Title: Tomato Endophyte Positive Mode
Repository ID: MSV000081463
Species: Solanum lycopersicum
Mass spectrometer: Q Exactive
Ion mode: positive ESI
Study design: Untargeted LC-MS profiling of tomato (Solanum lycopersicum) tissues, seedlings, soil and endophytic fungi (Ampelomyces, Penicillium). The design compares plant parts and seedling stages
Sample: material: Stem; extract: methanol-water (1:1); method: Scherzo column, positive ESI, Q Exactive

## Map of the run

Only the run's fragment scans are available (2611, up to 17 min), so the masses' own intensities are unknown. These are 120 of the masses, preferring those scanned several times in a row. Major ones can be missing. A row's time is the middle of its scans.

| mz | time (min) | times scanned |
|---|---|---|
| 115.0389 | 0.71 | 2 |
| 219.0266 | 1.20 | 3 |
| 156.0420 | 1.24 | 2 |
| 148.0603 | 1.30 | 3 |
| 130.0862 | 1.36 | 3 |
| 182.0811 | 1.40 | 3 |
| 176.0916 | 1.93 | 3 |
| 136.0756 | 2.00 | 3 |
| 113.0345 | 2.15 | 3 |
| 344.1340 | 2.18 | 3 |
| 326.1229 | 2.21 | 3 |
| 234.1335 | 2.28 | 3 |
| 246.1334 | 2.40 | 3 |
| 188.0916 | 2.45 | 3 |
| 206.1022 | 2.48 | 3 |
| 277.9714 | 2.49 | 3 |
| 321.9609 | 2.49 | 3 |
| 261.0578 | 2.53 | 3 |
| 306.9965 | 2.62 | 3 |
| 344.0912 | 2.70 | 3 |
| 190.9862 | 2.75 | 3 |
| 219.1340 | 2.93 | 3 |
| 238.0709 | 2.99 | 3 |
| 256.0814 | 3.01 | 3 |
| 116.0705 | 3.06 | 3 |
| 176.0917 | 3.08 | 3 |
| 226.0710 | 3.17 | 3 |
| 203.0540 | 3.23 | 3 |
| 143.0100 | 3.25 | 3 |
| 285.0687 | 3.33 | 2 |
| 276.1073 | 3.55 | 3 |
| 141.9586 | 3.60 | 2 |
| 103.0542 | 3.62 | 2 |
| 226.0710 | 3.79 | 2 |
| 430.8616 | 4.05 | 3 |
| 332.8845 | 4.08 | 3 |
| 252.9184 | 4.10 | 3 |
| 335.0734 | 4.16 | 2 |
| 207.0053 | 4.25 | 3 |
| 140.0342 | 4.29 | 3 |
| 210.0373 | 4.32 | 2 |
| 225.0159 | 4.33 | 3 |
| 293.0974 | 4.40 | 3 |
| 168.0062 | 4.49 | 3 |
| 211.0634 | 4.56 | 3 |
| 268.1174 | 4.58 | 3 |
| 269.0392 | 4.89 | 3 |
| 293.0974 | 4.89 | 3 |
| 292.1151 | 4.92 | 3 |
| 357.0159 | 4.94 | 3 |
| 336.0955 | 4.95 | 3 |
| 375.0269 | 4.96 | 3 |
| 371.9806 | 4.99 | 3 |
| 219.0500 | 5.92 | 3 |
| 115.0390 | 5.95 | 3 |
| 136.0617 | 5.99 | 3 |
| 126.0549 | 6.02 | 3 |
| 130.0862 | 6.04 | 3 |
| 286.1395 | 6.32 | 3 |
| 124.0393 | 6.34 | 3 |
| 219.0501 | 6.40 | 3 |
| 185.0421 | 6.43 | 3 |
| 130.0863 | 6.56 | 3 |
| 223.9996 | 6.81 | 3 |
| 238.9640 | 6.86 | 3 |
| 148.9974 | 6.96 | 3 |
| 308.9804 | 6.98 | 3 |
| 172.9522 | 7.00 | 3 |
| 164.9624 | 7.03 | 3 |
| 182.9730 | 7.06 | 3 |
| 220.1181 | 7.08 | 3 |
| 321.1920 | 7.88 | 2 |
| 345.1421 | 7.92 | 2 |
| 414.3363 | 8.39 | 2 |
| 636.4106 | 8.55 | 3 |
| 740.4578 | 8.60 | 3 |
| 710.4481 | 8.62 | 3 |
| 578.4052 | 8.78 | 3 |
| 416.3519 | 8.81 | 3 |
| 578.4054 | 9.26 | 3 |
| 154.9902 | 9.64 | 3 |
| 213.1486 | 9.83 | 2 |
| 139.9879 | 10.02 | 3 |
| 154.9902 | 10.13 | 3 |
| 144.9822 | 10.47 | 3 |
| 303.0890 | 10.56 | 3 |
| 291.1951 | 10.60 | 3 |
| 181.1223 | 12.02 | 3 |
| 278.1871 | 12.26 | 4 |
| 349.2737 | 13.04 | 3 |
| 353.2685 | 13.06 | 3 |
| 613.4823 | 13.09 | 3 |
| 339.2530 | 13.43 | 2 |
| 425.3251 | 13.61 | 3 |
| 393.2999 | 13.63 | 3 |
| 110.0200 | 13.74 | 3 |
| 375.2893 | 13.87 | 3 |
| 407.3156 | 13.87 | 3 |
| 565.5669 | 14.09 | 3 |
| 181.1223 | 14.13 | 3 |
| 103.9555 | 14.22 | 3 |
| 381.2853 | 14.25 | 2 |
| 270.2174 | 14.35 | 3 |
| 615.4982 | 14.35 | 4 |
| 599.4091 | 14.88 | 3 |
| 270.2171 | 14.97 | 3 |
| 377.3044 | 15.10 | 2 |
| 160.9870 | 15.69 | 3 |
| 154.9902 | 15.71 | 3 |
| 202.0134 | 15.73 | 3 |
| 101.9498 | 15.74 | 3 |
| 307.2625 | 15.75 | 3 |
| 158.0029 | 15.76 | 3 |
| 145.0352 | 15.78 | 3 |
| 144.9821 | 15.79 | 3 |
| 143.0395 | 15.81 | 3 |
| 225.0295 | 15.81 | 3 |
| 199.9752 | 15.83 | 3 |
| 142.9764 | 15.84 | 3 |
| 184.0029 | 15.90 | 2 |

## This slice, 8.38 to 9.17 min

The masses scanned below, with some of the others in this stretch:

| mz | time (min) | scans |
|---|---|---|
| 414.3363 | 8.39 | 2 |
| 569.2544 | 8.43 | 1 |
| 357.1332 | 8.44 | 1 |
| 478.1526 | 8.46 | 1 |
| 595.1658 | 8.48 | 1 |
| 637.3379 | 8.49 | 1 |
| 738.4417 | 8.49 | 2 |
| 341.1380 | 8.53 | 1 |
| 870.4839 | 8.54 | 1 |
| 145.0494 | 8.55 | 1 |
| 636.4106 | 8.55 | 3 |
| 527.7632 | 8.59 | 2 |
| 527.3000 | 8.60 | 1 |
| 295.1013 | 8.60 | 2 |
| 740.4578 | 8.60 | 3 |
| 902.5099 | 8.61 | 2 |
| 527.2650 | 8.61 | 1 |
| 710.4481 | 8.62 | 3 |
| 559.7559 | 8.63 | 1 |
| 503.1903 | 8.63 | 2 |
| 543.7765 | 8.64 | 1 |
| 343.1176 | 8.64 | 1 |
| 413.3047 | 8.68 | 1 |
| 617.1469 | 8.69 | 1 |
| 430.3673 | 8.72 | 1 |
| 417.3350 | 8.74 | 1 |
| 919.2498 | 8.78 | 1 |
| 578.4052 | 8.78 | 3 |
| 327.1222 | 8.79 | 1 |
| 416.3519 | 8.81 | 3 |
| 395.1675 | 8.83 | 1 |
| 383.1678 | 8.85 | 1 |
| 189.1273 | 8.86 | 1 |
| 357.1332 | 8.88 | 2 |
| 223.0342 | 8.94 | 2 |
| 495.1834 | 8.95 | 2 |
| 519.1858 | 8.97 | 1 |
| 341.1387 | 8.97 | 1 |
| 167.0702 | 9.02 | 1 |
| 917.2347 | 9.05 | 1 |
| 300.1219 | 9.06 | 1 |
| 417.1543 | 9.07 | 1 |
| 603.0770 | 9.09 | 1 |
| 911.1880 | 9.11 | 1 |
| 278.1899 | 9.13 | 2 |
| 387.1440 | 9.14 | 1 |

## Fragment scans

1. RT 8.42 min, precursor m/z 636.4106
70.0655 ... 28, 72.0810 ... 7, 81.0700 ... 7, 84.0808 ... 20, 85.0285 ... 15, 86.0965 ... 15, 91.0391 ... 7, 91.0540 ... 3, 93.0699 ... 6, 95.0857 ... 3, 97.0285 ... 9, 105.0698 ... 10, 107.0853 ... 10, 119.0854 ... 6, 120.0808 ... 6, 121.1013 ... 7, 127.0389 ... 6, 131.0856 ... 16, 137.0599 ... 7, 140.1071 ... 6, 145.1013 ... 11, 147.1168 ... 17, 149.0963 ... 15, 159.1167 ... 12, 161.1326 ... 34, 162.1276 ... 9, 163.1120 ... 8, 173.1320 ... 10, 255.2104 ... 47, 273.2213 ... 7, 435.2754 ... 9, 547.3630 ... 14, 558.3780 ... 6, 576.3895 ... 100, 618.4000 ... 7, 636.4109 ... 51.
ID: Composition C35H58NO9+; not identified further. Class: Steroids and steroid derivatives.
Fragment ions: 70.0655 C4H8N+; 72.0810 C4H10N+; 81.0700 C6H9+; 84.0808 C5H10N+; 85.0285 C4H5O2+; 86.0965 C5H12N+; 91.0391 C3H7O3+; 93.0699 C7H9+; 97.0285 C5H5O2+; 105.0698 C8H9+; 107.0853 C8H11+; 119.0854 C9H11+; 120.0808 C8H10N+; 121.1013 C9H13+; 127.0389 C6H7O3+; 131.0856 C10H11+; 137.0599 C8H9O2+; 140.1071 C8H14NO+; 145.1013 C11H13+; 147.1168 C11H15+; 149.0963 C10H13O+; 159.1167 C12H15+; 161.1326 C12H17+; 162.1276 C11H16N+; 163.1120 C11H15O+; 173.1320 C13H17+; 255.2104 C19H27+; 273.2213 C19H29O+; 435.2754 C25H39O6+; 547.3630 C32H51O7+ (C3H7NO2 lost); 558.3780 C33H52NO6+ (C2H6O3 lost); 576.3895 C33H54NO7+ (C2H4O2 lost); 618.4000 C35H56NO8+ (H2O lost); 636.4109 C35H58NO9+ precursor

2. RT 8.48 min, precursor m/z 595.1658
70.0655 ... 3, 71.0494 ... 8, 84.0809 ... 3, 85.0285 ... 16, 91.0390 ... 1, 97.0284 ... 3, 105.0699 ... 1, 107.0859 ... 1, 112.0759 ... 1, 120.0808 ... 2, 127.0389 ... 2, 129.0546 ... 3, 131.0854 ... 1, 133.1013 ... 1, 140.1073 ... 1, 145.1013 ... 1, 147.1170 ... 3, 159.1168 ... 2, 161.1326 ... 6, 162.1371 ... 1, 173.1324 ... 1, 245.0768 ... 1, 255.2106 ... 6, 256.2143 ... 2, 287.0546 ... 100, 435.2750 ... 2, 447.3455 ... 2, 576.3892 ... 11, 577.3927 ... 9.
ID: Level 3: C27H30O15 | [M+H]+ | kaempferol-3-O-rutinoside or isomer | CC1OC(OCC2OC(Oc3c(-c4ccc(O)cc4)oc4cc(O)cc(O)c4c3=O)C(O)C(O)C2O)C(O)C(O)C1O Alternative with the same formula: Kaempferol-3-O-glucoside-3''-rhamnoside (CC1OC(OC2C(O)C(CO)OC(Oc3c(-c4ccc(O)cc4)oc4cc(O)cc(O)c4c3=O)C2O)C(O)C(O)C1O).
Fragment ions: 71.0494 C4H7O+; 85.0285 C4H5O2+; 97.0284 C5H5O2+; 127.0389 C6H7O3+; 129.0546 C6H9O3+; 287.0546 C15H11O6+

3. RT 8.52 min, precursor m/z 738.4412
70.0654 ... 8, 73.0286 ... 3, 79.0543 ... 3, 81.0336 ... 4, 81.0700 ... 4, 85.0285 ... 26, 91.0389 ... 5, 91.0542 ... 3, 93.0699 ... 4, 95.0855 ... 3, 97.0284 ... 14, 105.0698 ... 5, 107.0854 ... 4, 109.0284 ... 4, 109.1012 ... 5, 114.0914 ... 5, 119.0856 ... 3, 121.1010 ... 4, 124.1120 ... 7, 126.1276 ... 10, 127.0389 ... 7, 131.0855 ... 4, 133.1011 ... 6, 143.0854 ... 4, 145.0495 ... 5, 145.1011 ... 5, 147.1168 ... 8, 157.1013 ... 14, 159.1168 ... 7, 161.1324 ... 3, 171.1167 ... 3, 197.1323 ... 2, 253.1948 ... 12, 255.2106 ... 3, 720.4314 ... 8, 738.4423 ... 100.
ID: Ion C39H64NO12+, likely [M+H]+ of C39H63NO12; structure open.
Fragment ions: 70.0654 C4H8N+; 73.0286 C3H5O2+; 79.0543 C6H7+; 81.0336 C5H5O+; 81.0700 C6H9+; 85.0285 C4H5O2+; 91.0389 C3H7O3+; 91.0542 C7H7+; 93.0699 C7H9+; 95.0855 C7H11+; 97.0284 C5H5O2+; 105.0698 C8H9+; 107.0854 C8H11+; 109.0284 C6H5O2+; 109.1012 C8H13+; 114.0914 C6H12NO+; 119.0856 C9H11+; 121.1010 C9H13+; 124.1120 C8H14N+; 126.1276 C8H16N+; 127.0389 C6H7O3+; 131.0855 C10H11+; 133.1011 C10H13+; 143.0854 C11H11+; 145.0495 C6H9O4+; 145.1011 C11H13+; 147.1168 C11H15+; 157.1013 C12H13+; 159.1168 C12H15+; 161.1324 C12H17+; 171.1167 C13H15+; 197.1323 C15H17+; 253.1948 C19H25+; 255.2106 C19H27+; 720.4314 C39H62NO11+ (H2O lost); 738.4423 C39H64NO12+ precursor
Structure candidates for C39H63NO12 [M+H]+, most likely first: CC1CCC2(NC1)OC1CC3C4CC=C5CC(OC6OC(CO)C(O)C(OC7OC(CO)C(O)C(O)C7O)C6O)CCC5(C)C4CCC3(C)C1C2C (7%); CC1CCC2(NC1)OC1CC3C4CC=C5CC(OC6OC(CO)C(OC7OC(CO)C(O)C(O)C7O)C(O)C6O)CCC5(C)C4CCC3(C)C1C2C (in silico) (5%); none of these (88%)

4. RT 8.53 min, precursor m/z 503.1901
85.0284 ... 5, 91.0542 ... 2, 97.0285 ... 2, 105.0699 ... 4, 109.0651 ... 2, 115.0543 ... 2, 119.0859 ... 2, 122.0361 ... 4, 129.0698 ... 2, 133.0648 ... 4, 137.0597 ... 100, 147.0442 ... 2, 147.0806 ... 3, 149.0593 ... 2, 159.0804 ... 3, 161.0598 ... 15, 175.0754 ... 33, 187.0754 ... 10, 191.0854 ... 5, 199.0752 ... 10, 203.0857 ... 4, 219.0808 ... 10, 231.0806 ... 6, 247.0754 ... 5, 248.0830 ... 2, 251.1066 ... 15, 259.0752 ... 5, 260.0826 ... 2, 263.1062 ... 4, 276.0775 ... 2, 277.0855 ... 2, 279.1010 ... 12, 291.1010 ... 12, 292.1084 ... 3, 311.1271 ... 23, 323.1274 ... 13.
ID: [M+H-H2O]+ of Dehydrodiconiferyl alcohol 4-O-beta-D-glucopyranoside (C26H32O11); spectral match. O1c2c(OC)cc(C=CCO)cc2C(CO)C1c1ccc(OC2OC(CO)C(O)C(O)C2O)c(OC)c1 Regioisomers cannot be ruled out by MS2.
Fragment ions: 85.0284 C4H5O2+; 105.0699 C8H9+; 109.0651 C7H9O+; 129.0698 C10H9+; 133.0648 C9H9O+; 137.0597 C8H9O2+; 147.0806 C10H11O+; 159.0804 C11H11O+; 161.0598 C10H9O2+; 175.0754 C11H11O2+; 187.0754 C12H11O2+; 191.0854 C15H11+; 199.0752 C13H11O2+; 203.0857 C16H11+; 219.0808 C16H11O+; 231.0806 C17H11O+; 247.0754 C17H11O2+; 251.1066 C17H15O2+; 259.0752 C18H11O2+; 263.1062 C18H15O2+; 277.0855 C18H13O3+; 279.1010 C18H15O3+; 291.1010 C19H15O3+; 311.1271 C19H19O4+ (C7H12O6 lost); 323.1274 C20H19O4+ (C6H12O6 lost)

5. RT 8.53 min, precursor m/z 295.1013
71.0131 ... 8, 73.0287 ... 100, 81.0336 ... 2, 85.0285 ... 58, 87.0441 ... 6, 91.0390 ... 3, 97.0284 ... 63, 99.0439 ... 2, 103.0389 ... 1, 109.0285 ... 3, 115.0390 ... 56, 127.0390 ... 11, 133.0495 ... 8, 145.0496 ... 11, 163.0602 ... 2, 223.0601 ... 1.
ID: Composition C11H19O9+; not identified further.
Fragment ions: 71.0131 C3H3O2+; 73.0287 C3H5O2+; 85.0285 C4H5O2+; 87.0441 C4H7O2+; 97.0284 C5H5O2+ (C6H14O7 lost); 115.0390 C5H7O3+ (C6H12O6 lost); 127.0390 C6H7O3+ (C5H12O6 lost); 133.0495 C5H9O4+ (C6H10O5 lost); 145.0496 C6H9O4+ (C5H10O5 lost)

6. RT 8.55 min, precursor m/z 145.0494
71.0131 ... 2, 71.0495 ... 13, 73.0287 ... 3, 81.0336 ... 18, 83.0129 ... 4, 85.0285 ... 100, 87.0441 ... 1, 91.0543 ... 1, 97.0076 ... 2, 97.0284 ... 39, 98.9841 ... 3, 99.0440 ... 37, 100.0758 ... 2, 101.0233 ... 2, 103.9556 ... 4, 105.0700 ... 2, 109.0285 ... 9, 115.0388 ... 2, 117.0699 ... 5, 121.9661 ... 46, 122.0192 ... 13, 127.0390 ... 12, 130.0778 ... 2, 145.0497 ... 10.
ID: Composition C6H9O4+; not identified further. May be an in-source fragment.
Fragment ions: 71.0495 C4H7O+ (C2H2O3 lost); 81.0336 C5H5O+ (CH2O2 + H2O lost); 83.0129 C4H3O2+ (C2H6O2 lost); 85.0285 C4H5O2+ (C2H4O2 lost); 97.0284 C5H5O2+ (CH4O2 lost); 99.0440 C5H7O2+ (CH2O2 lost); 109.0285 C6H5O2+ (2 H2O lost); 127.0390 C6H7O3+ (H2O lost); 145.0497 C6H9O4+ precursor

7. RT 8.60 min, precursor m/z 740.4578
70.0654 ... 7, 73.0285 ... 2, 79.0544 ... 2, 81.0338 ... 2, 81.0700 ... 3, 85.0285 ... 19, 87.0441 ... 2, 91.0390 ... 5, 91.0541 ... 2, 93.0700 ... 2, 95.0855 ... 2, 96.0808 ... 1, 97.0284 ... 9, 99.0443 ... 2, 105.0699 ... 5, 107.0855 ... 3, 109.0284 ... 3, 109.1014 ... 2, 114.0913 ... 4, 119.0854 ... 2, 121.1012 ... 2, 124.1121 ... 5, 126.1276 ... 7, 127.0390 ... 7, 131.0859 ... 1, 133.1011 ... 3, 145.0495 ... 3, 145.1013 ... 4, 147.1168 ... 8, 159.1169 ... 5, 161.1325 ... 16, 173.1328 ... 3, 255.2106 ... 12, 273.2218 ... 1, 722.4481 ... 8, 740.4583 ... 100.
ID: Ion C39H66NO12+, likely [M+H]+ of C39H65NO12; structure open.
Fragment ions: 70.0654 C4H8N+; 73.0285 C3H5O2+; 79.0544 C6H7+; 81.0338 C5H5O+; 81.0700 C6H9+; 85.0285 C4H5O2+; 87.0441 C4H7O2+; 91.0390 C3H7O3+; 91.0541 C7H7+; 93.0700 C7H9+; 95.0855 C7H11+; 96.0808 C6H10N+; 97.0284 C5H5O2+; 99.0443 C5H7O2+; 105.0699 C8H9+; 107.0855 C8H11+; 109.0284 C6H5O2+; 109.1014 C8H13+; 114.0913 C6H12NO+; 119.0854 C9H11+; 121.1012 C9H13+; 124.1121 C8H14N+; 126.1276 C8H16N+; 127.0390 C6H7O3+; 131.0859 C10H11+; 133.1011 C10H13+; 145.0495 C6H9O4+; 145.1013 C11H13+; 147.1168 C11H15+; 159.1169 C12H15+; 161.1325 C12H17+; 173.1328 C13H17+; 255.2106 C19H27+; 722.4481 C39H64NO11+ (H2O lost); 740.4583 C39H66NO12+ precursor

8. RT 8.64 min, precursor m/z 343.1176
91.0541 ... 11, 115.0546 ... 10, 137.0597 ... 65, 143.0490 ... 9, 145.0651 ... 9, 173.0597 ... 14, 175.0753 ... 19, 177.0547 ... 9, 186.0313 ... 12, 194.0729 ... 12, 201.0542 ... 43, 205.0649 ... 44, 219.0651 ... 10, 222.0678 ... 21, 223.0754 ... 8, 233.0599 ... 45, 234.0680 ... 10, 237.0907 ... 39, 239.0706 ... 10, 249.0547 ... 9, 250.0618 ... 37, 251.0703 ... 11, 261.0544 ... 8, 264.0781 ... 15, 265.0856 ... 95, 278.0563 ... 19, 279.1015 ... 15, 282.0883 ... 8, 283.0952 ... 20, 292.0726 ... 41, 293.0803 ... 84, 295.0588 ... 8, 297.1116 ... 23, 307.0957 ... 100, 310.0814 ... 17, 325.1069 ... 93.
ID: [M+H]+ of C19H18O6; a weak lead is Decarboxylated 8,5'-diferulic acid, COc1cc(C=Cc2cc(C=CC(=O)O)cc(OC)c2O)ccc1O or something close to it.
Fragment ions: 91.0541 C7H7+; 115.0546 C9H7+; 137.0597 C8H9O2+; 143.0490 C10H7O+; 145.0651 C10H9O+ (C9H10O5 lost); 173.0597 C11H9O2+ (C8H10O4 lost); 175.0753 C11H11O2+ (C8H8O4 lost); 177.0547 C10H9O3+ (C9H10O3 lost); 186.0313 C11H6O3+•; 194.0729 C14H10O+•; 201.0542 C12H9O3+ (C7H10O3 lost); 205.0649 C15H9O+ (C4H10O5 lost); 219.0651 C12H11O4+ (C7H8O2 lost); 222.0678 C15H10O2+•; 223.0754 C15H11O2+ (C4H8O4 lost); 233.0599 C16H9O2+; 234.0680 C16H10O2+•; 237.0907 C16H13O2+ (C3H6O4 lost); 239.0706 C15H11O3+ (C4H8O3 lost); 249.0547 C16H9O3+; 250.0618 C16H10O3+•; 251.0703 C16H11O3+ (C3H8O3 lost); 261.0544 C17H9O3+; 264.0781 C17H12O3+•; 265.0856 C17H13O3+ (C2H6O3 lost); 278.0563 C17H10O4+•; 279.1015 C18H15O3+ (CH2O2 + H2O lost); 283.0952 C17H15O4+ (C2H4O2 lost); 292.0726 C18H12O4+•; 293.0803 C18H13O4+; 295.0588 C17H11O5+; 297.1116 C18H17O4+ (CH2O2 lost); 307.0957 C19H15O4+ (2 H2O lost); 325.1069 C19H17O5+ (H2O lost)
Structure candidates for C19H18O6 [M+H]+, most likely first: Decarboxylated 8,5'-diferulic acid, COc1cc(C=Cc2cc(C=CC(=O)O)cc(OC)c2O)ccc1O (5%); COc1cc(C=Cc2cc(O)c(OC)cc2C=CC(=O)O)ccc1O (5%); none of these (90%)

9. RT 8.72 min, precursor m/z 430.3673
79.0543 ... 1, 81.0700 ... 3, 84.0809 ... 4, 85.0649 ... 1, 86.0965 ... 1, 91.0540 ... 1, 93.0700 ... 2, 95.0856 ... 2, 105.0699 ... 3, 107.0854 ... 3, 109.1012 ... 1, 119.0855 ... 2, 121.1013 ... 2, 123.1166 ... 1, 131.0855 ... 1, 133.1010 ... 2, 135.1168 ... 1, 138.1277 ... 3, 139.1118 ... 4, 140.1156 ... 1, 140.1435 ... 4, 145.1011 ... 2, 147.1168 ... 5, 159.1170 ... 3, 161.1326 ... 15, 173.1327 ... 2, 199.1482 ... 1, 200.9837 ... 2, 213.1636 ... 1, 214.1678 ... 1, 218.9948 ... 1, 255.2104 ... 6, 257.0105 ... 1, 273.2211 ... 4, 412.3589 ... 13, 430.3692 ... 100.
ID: Ion C28H48NO2+, likely [M+H]+ of C28H47NO2; structure open. Class: Steroids and steroid derivatives.
Fragment ions: 79.0543 C6H7+; 81.0700 C6H9+; 84.0809 C5H10N+; 85.0649 C5H9O+; 86.0965 C5H12N+; 91.0540 C7H7+; 93.0700 C7H9+; 95.0856 C7H11+; 105.0699 C8H9+; 107.0854 C8H11+; 109.1012 C8H13+; 119.0855 C9H11+; 121.1013 C9H13+; 123.1166 C9H15+; 131.0855 C10H11+; 133.1010 C10H13+; 135.1168 C10H15+; 138.1277 C9H16N+; 139.1118 C9H15O+; 140.1435 C9H18N+; 145.1011 C11H13+; 147.1168 C11H15+; 159.1170 C12H15+; 161.1326 C12H17+; 173.1327 C13H17+; 199.1482 C15H19+; 213.1636 C16H21+; 255.2104 C19H27+ (C9H21NO2 lost); 273.2211 C19H29O+ (C9H19NO lost); 412.3589 C28H46NO+ (H2O lost); 430.3692 C28H48NO2+ precursor
Structure candidates for C28H47NO2 [M+H]+, most likely first: 28-Methylspirosolan-3-ol, CC1CCC2(OC3CC4C5CCC6CC(O)CCC6(C)C5CCC4(C)C3C2C)N(C)C1 (20%); CCC1C2C(CC3C4CCC5CC(O)CCC5(C)C4CCC32C)OC12CCC(C)CN2 (13%); COC1CCC2(C)C(CCC3C2CCC2(C)C3CC3OC4(CCC(C)CN4)C(C)C32)C1 (8%); none of these (59%)

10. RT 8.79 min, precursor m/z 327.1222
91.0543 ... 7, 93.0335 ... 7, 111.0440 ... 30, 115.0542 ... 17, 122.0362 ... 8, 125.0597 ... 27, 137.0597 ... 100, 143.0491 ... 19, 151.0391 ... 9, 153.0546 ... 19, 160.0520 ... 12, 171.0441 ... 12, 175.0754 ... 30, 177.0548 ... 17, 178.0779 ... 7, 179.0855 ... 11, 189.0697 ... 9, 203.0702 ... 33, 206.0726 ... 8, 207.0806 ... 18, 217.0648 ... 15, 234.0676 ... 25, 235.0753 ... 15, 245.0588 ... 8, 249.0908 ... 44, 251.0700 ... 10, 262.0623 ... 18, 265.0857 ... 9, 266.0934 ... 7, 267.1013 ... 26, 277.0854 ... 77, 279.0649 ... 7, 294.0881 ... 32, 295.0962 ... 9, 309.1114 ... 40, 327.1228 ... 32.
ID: Composition C19H19O5+; not identified further.
Fragment ions: 91.0543 C7H7+; 93.0335 C6H5O+; 111.0440 C6H7O2+; 115.0542 C9H7+; 125.0597 C7H9O2+; 137.0597 C8H9O2+ (C11H10O3 lost); 143.0491 C10H7O+ (C9H12O4 lost); 151.0391 C8H7O3+ (C11H12O2 lost); 153.0546 C8H9O3+ (C11H10O2 lost); 160.0520 C10H8O2+•; 171.0441 C11H7O2+ (C8H12O3 lost); 175.0754 C11H11O2+ (C8H8O3 lost); 177.0548 C10H9O3+ (C9H10O2 lost); 179.0855 C14H11+ (C5H8O5 lost); 189.0697 C15H9+ (C4H10O5 lost); 203.0702 C12H11O3+ (C7H8O2 lost); 207.0806 C15H11O+ (C4H8O4 lost); 217.0648 C16H9O+; 234.0676 C16H10O2+•; 235.0753 C16H11O2+ (C3H8O3 lost); 245.0588 C17H9O2+; 249.0908 C17H13O2+ (C2H6O3 lost); 251.0700 C16H11O3+ (C3H8O2 lost); 262.0623 C17H10O3+•; 265.0857 C17H13O3+ (C2H6O2 lost); 267.1013 C17H15O3+ (C2H4O2 lost); 277.0854 C18H13O3+; 279.0649 C17H11O4+; 294.0881 C18H14O4+•; 295.0962 C18H15O4+ (CH4O lost); 309.1114 C19H17O4+ (H2O lost); 327.1228 C19H19O5+ precursor

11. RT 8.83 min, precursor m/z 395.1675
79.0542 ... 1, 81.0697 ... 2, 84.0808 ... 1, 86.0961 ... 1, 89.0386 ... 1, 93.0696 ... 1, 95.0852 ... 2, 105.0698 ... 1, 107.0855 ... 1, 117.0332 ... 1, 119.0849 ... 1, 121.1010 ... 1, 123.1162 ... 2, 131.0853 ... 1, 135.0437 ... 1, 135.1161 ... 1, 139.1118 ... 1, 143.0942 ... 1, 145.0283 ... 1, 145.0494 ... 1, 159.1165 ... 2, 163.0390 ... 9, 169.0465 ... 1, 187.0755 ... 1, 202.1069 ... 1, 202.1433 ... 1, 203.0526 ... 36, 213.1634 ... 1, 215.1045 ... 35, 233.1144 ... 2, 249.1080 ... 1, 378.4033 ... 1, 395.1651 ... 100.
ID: Formula candidates: C18H28NaO8+ 0.17. Neutral losses: C6H12O6 to 215.1045. Fragments with one fitting formula: 159.1165 C12H15+, 123.1162 C9H15+, 95.0852 C7H11+, 81.0697 C6H9+.

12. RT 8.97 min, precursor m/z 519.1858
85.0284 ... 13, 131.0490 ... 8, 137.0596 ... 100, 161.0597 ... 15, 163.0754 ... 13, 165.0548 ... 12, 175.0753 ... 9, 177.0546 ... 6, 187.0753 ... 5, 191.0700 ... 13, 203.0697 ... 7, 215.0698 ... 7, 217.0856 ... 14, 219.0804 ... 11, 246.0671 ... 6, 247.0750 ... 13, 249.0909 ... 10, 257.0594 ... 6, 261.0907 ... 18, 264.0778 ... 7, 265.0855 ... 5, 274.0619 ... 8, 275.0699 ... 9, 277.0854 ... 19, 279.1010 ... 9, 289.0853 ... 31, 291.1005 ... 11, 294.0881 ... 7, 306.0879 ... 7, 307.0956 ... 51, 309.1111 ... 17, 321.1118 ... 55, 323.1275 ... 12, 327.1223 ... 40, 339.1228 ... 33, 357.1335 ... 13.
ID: Composition C26H31O11+; not identified further.
Fragment ions: 85.0284 C4H5O2+; 131.0490 C9H7O+; 137.0596 C8H9O2+; 161.0597 C10H9O2+; 163.0754 C10H11O2+; 165.0548 C9H9O3+; 175.0753 C11H11O2+; 177.0546 C10H9O3+; 187.0753 C12H11O2+; 191.0700 C11H11O3+; 203.0697 C12H11O3+; 215.0698 C13H11O3+; 217.0856 C13H13O3+; 219.0804 C16H11O+; 247.0750 C17H11O2+; 249.0909 C17H13O2+; 261.0907 C18H13O2+; 265.0855 C17H13O3+; 275.0699 C18H11O3+; 277.0854 C18H13O3+; 279.1010 C18H15O3+; 291.1005 C19H15O3+; 307.0956 C19H15O4+; 309.1111 C19H17O4+; 321.1118 C20H17O4+ (C6H14O7 lost); 323.1275 C20H19O4+ (C6H12O7 lost); 327.1223 C19H19O5+ (C7H12O6 lost); 339.1228 C20H19O5+ (C6H12O6 lost); 357.1335 C20H21O6+ (C6H10O5 lost)

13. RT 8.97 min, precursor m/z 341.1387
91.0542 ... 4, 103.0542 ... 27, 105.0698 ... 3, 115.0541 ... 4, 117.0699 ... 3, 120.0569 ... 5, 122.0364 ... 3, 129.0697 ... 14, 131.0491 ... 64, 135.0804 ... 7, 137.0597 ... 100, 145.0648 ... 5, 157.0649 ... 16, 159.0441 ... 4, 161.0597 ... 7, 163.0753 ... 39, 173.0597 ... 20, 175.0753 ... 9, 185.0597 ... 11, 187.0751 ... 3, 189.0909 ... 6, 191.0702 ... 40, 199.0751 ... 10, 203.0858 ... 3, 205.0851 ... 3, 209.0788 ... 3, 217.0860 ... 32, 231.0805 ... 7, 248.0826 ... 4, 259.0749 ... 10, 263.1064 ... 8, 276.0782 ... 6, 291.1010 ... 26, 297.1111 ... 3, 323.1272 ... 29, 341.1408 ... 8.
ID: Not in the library, but it fragments like Cyclovalone (COc1cc(C=C2CCCC(=Cc3ccc(O)c(OC)c3)C2=O)ccc1O) offset by -26.0157 = -C2H2. (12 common, 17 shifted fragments) Formula C20H20O5, [M+H]+. Probably C2H2 fewer; the site is not known. The link is tentative.
Fragment ions: 91.0542 C7H7+; 103.0542 C8H7+; 115.0541 C9H7+; 117.0699 C9H9+; 129.0697 C10H9+; 131.0491 C9H7O+; 137.0597 C8H9O2+; 145.0648 C10H9O+ (C10H12O4 lost); 157.0649 C11H9O+ (C9H12O4 lost); 159.0441 C10H7O2+ (C10H14O3 lost); 161.0597 C10H9O2+ (C10H12O3 lost); 163.0753 C10H11O2+ (C10H10O3 lost); 175.0753 C11H11O2+ (C9H10O3 lost); 185.0597 C12H9O2+ (C8H12O3 lost); 187.0751 C12H11O2+ (C8H10O3 lost); 189.0909 C12H13O2+ (C8H8O3 lost); 191.0702 C11H11O3+ (C9H10O2 lost); 199.0751 C13H11O2+ (C7H10O3 lost); 203.0858 C16H11+ (C4H10O5 lost); 217.0860 C13H13O3+ (C7H8O2 lost); 231.0805 C17H11O+; 259.0749 C18H11O2+; 263.1064 C18H15O2+ (C2H6O3 lost); 291.1010 C19H15O3+; 323.1272 C20H19O4+ (H2O lost); 341.1408 C20H21O5+ precursor

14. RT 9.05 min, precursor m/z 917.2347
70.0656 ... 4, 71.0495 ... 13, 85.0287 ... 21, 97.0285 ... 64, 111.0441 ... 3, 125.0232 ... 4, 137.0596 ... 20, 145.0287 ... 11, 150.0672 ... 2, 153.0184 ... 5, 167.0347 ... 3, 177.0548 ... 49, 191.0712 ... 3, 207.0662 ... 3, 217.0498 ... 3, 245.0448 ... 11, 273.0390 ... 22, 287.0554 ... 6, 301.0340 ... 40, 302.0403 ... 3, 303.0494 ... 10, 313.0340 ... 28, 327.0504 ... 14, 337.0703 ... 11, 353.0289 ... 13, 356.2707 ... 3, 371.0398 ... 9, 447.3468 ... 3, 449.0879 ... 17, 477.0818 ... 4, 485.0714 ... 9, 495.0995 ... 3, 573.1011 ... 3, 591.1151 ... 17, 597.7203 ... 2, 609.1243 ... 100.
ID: Tentative composition C42H45O23+.
Fragment ions: 71.0495 C4H7O+; 85.0287 C4H5O2+; 97.0285 C5H5O2+; 137.0596 C8H9O2+; 145.0287 C9H5O2+; 153.0184 C7H5O4+; 177.0548 C10H9O3+; 245.0448 C13H9O5+; 273.0390 C14H9O6+; 287.0554 C15H11O6+; 301.0340 C15H9O7+; 303.0494 C15H11O7+; 313.0340 C16H9O7+; 327.0504 C17H11O7+; 337.0703 C19H13O6+; 371.0398 C18H11O9+; 449.0879 C24H17O9+; 477.0818 C25H17O10+; 485.0714 C23H17O12+; 591.1151 C30H23O13+; 609.1243 C30H25O14+

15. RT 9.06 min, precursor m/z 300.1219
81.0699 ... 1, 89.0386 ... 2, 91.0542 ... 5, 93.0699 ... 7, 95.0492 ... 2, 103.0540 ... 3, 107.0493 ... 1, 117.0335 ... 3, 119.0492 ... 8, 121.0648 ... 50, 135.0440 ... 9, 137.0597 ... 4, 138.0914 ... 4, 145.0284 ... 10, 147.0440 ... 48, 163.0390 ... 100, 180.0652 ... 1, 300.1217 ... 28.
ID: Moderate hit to n-trans-caffeoyltyramine, O=C(C=Cc1ccc(O)c(O)c1)NCCc1ccc(O)cc1; C17H17NO4 as [M+H]+. The formula is firmer than the structure.
Fragment ions: 89.0386 C7H5+; 91.0542 C7H7+; 93.0699 C7H9+; 95.0492 C6H7O+; 103.0540 C8H7+ (C9H11NO4 lost); 107.0493 C7H7O+ (C10H11NO3 lost); 117.0335 C8H5O+ (C9H13NO3 lost); 121.0648 C8H9O+ (C9H9NO3 lost); 135.0440 C8H7O2+ (C9H11NO2 lost); 138.0914 C8H12NO+ (C9H6O3 lost); 145.0284 C9H5O2+ (C8H13NO2 lost); 163.0390 C9H7O3+ (C8H11NO lost); 180.0652 C9H10NO3+ (C8H8O lost); 300.1217 C17H18NO4+ precursor

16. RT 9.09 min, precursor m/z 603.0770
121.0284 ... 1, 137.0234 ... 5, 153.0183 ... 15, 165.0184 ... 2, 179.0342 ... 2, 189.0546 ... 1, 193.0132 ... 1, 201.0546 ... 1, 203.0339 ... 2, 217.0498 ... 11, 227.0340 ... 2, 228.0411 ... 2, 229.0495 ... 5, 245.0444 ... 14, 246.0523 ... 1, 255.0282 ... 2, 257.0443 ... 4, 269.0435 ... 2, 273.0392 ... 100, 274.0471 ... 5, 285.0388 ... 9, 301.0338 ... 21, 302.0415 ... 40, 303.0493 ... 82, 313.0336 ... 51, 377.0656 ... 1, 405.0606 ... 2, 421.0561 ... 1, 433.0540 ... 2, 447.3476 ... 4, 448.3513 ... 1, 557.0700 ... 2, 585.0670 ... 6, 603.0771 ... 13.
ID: Composition C30H19O14+; not identified further.
Fragment ions: 137.0234 C7H5O3+; 153.0183 C7H5O4+; 217.0498 C12H9O4+; 229.0495 C13H9O4+; 245.0444 C13H9O5+; 273.0392 C14H9O6+; 285.0388 C15H9O6+; 301.0338 C15H9O7+; 302.0415 C15H10O7+•; 303.0493 C15H11O7+; 313.0336 C16H9O7+; 585.0670 C30H17O13+ (H2O lost); 603.0771 C30H19O14+ precursor

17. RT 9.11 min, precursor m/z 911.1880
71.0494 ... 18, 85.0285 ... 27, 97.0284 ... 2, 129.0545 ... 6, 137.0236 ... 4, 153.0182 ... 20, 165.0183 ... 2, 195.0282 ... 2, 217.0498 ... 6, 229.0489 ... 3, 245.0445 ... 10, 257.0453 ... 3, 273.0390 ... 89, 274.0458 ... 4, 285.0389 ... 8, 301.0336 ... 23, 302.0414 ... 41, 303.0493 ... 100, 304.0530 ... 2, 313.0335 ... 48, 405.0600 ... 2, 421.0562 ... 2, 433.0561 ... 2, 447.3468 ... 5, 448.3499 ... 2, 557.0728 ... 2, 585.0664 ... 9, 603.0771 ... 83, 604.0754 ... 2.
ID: Ion C42H39O23+, likely [M+H]+ of C42H38O23; structure open. Class: Flavonoids.
Fragment ions: 71.0494 C4H7O+; 85.0285 C4H5O2+; 129.0545 C6H9O3+; 137.0236 C7H5O3+; 153.0182 C7H5O4+; 217.0498 C12H9O4+; 245.0445 C13H9O5+; 273.0390 C14H9O6+; 285.0389 C15H9O6+; 301.0336 C15H9O7+; 302.0414 C15H10O7+•; 303.0493 C15H11O7+; 313.0335 C16H9O7+; 585.0664 C30H17O13+; 603.0771 C30H19O14+
Structure candidates for C42H38O23 [M+H]+, most likely first: CC1OC(OCC2OC(Oc3c(-c4ccc(O)c(O)c4)oc4c(C56OC5(c5ccc(O)c(O)c5)Oc5cc(O)cc(O)c5C6=O)c(O)cc(O)c4c3=O)C(O)C(O)C2O)C(O)C(O)C1O (in silico) (16%); none of these (84%)

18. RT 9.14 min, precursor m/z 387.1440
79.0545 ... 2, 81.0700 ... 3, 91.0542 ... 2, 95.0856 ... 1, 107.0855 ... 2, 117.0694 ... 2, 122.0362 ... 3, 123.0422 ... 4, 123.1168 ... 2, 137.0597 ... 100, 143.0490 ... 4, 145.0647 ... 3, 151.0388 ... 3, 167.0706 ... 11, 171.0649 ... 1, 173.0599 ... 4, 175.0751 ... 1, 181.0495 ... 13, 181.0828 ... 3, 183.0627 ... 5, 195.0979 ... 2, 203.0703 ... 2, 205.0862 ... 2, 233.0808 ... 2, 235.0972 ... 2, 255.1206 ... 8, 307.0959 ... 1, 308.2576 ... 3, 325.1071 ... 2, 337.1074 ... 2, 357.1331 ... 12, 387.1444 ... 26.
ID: Ion C21H23O7+, likely [M+H]+ of C21H22O7; structure open.
Fragment ions: 137.0597 C8H9O2+; 167.0706 C9H11O3+; 181.0495 C9H9O4+; 357.1331 C20H21O6+ (CH2O lost); 387.1444 C21H23O7+ precursor

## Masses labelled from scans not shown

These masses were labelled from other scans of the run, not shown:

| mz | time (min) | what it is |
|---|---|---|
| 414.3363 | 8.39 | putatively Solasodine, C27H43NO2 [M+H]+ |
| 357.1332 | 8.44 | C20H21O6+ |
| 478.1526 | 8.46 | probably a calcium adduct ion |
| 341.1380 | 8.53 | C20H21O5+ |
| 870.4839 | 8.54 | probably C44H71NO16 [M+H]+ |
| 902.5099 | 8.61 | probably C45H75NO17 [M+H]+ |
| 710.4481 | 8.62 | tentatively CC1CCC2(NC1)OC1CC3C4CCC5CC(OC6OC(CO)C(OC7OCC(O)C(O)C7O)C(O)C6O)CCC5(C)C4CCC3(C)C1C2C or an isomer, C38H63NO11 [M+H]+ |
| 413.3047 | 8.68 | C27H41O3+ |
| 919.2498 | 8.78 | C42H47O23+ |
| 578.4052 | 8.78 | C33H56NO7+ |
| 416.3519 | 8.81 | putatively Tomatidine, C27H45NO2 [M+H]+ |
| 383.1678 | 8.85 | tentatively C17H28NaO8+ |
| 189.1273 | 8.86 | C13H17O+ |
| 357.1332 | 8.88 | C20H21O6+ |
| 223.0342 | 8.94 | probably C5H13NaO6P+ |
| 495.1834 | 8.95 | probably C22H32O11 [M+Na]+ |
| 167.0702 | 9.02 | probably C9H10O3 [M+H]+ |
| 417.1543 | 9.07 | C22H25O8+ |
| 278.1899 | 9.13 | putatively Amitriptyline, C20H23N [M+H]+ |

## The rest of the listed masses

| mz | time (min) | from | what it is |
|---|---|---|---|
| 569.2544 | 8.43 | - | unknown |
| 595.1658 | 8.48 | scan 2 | tentatively kaempferol-3-O-rutinoside or an isomer, C27H30O15 [M+H]+ |
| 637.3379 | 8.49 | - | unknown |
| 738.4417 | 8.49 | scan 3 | probably C39H63NO12 [M+H]+ |
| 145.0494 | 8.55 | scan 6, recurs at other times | C6H9O4+ (perhaps background, or a peak's tail) |
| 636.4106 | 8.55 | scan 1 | C35H58NO9+ |
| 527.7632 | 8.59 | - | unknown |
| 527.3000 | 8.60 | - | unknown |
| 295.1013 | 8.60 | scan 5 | C11H19O9+ |
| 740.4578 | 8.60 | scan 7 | probably C39H65NO12 [M+H]+ |
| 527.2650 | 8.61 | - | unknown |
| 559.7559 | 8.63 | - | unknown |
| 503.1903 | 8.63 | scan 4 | putatively Dehydrodiconiferyl alcohol 4-O-beta-D-glucopyranoside or an isomer, C26H32O11 [M+H-H2O]+ |
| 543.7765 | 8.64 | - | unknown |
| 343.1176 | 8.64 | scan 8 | tentatively Decarboxylated 8,5'-diferulic acid or an isomer, C19H18O6 [M+H]+ |
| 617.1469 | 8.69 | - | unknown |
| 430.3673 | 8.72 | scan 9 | probably C28H47NO2 [M+H]+ |
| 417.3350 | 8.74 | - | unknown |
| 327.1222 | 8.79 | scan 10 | C19H19O5+ |
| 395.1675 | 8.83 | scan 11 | unknown |
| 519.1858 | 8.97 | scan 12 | C26H31O11+ |
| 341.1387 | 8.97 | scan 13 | probably C20H20O5 [M+H]+ |
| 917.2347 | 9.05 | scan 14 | tentatively C42H45O23+ |
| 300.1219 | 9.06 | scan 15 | tentatively n-trans-caffeoyltyramine or an isomer, C17H17NO4 [M+H]+ |
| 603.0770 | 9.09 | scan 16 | C30H19O14+ |
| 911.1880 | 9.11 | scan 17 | probably C42H38O23 [M+H]+ |
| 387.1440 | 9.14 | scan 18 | probably C21H22O7 [M+H]+ |